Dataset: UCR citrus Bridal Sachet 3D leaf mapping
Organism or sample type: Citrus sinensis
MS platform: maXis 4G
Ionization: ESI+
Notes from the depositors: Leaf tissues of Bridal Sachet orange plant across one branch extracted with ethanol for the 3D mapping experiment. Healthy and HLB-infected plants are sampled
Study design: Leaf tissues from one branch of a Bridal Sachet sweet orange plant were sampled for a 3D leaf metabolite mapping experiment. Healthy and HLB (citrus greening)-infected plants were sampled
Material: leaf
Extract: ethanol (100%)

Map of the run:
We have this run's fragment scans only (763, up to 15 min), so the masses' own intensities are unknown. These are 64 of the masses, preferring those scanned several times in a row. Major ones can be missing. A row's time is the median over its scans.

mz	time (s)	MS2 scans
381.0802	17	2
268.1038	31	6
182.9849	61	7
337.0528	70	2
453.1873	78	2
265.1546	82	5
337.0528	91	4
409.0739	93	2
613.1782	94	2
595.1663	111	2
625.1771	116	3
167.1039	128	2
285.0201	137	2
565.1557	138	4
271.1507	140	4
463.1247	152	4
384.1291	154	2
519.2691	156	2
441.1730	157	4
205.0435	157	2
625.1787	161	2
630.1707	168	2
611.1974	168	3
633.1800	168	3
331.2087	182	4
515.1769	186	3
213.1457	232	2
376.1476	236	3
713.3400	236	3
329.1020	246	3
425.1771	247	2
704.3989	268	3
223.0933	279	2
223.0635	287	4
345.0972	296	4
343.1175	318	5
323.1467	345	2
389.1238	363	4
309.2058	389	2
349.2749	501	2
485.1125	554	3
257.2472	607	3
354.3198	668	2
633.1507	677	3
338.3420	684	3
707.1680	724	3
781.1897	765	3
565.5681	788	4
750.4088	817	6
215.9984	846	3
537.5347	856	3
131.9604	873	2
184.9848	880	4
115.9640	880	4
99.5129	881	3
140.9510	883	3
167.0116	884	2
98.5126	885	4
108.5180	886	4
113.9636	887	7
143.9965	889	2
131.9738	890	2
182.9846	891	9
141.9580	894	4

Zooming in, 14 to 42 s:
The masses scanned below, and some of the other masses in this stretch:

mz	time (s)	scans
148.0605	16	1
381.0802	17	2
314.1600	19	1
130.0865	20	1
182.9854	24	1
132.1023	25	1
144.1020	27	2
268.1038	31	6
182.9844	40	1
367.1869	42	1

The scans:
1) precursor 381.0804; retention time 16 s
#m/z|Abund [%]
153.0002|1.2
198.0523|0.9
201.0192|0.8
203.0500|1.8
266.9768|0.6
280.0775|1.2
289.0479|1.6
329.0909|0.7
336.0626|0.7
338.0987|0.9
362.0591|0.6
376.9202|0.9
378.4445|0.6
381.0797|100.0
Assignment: Best ion formula, uncertain: C12H22KO11+. Another ion of the same compound would help confirm this.

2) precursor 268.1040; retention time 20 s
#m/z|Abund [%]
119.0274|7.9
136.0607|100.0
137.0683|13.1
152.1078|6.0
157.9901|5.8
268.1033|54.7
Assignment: Ion C10H14N5O4+, likely [M+H]+ of C10H13N5O4; structure open. Estimated probability 0.83. Likely class: Purine nucleosides.
Peak assignments:
m/z 136.0607 C5H6N5+
m/z 268.1033 precursor
Ranked candidates for C10H13N5O4 [M+H]+:
Adenosine, Nc1ncnc2c1ncn2C1OC(CO)C(O)C1O (0.32)
2-(6-aminopurin-9-yl)-5-methoxyoxolane-3,4-diol, COC1OC(n2cnc3c(N)ncnc32)C(O)C1O (0.10)
6-(6-aminopurin-9-yl)oxane-2,4,5-triol, Nc1ncnc2c1ncn2C1OC(O)CC(O)C1O (0.03)
none of these (0.55)

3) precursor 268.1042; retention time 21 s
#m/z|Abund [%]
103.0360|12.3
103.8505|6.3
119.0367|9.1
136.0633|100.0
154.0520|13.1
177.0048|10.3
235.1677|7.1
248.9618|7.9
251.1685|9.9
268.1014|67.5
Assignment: [M+H]+ of C10H13N5O4; a weak lead is Adenosine, Nc1ncnc2c1ncn2C1OC(CO)C(O)C1O or something close to it. Estimated probability 0.53.
Ranked candidates for C10H13N5O4 [M+H]+:
Adenosine, Nc1ncnc2c1ncn2C1OC(CO)C(O)C1O (0.46)
none of these (0.54)

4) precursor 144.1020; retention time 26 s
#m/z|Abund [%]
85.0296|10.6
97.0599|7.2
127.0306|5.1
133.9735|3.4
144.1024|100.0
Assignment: Composition C7H14NO2+; not identified further.

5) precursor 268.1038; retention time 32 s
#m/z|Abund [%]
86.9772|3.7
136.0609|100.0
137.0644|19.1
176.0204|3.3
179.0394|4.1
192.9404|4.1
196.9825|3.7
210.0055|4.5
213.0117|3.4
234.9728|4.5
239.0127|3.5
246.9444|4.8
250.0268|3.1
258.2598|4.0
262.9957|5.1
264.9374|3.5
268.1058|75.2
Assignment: Ion C10H14N5O4+, likely [M+H]+ of C10H13N5O4; structure open. Estimated probability 0.71.
Peak assignments:
m/z 136.0609 C5H6N5+
m/z 268.1058 precursor
Ranked candidates for C10H13N5O4 [M+H]+:
Adenosine, Nc1ncnc2c1ncn2C1OC(CO)C(O)C1O (0.23)
2-(6-aminopurin-9-yl)-5-methoxyoxolane-3,4-diol, COC1OC(n2cnc3c(N)ncnc32)C(O)C1O (0.08)
none of these (0.69)

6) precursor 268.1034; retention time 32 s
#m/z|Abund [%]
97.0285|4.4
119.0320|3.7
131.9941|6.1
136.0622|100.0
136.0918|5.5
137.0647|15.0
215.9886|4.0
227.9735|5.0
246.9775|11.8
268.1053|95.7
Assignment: Ion C10H14N5O4+, likely [M+H]+ of C10H13N5O4; structure open. This scan alone may not settle the call. Estimated probability 0.79.
Peak assignments:
m/z 97.0285 C5H5O2+
m/z 136.0622 C5H6N5+
m/z 268.1053 precursor
Ranked candidates for C10H13N5O4 [M+H]+:
Adenosine, Nc1ncnc2c1ncn2C1OC(CO)C(O)C1O (0.27)
none of these (0.73)

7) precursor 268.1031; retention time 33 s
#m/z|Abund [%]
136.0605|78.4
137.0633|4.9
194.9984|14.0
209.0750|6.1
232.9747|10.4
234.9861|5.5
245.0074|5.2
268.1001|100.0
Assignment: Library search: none. Tentative formulas, best first: C9H18NO8+, score 0.15. Losses from the precursor: C5H8O4 to 136.0605.

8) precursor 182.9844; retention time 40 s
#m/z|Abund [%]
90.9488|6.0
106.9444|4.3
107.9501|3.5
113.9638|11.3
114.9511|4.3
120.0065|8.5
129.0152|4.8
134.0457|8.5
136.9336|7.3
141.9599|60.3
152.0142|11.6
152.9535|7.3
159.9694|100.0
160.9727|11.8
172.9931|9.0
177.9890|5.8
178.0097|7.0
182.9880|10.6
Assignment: Reads as inorganic or metal-containing ion. Estimated probability 0.80.

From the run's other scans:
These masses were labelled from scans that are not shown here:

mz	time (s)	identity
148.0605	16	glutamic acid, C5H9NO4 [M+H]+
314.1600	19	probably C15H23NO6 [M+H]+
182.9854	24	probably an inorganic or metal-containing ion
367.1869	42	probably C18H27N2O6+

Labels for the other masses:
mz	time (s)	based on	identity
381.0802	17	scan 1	tentatively C12H22KO11+
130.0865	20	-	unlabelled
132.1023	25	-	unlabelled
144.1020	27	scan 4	probably C7H14NO2+
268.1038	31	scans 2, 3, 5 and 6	tentatively Adenosine or an isomer, C10H13N5O4 [M+H]+
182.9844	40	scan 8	probably an inorganic or metal-containing ion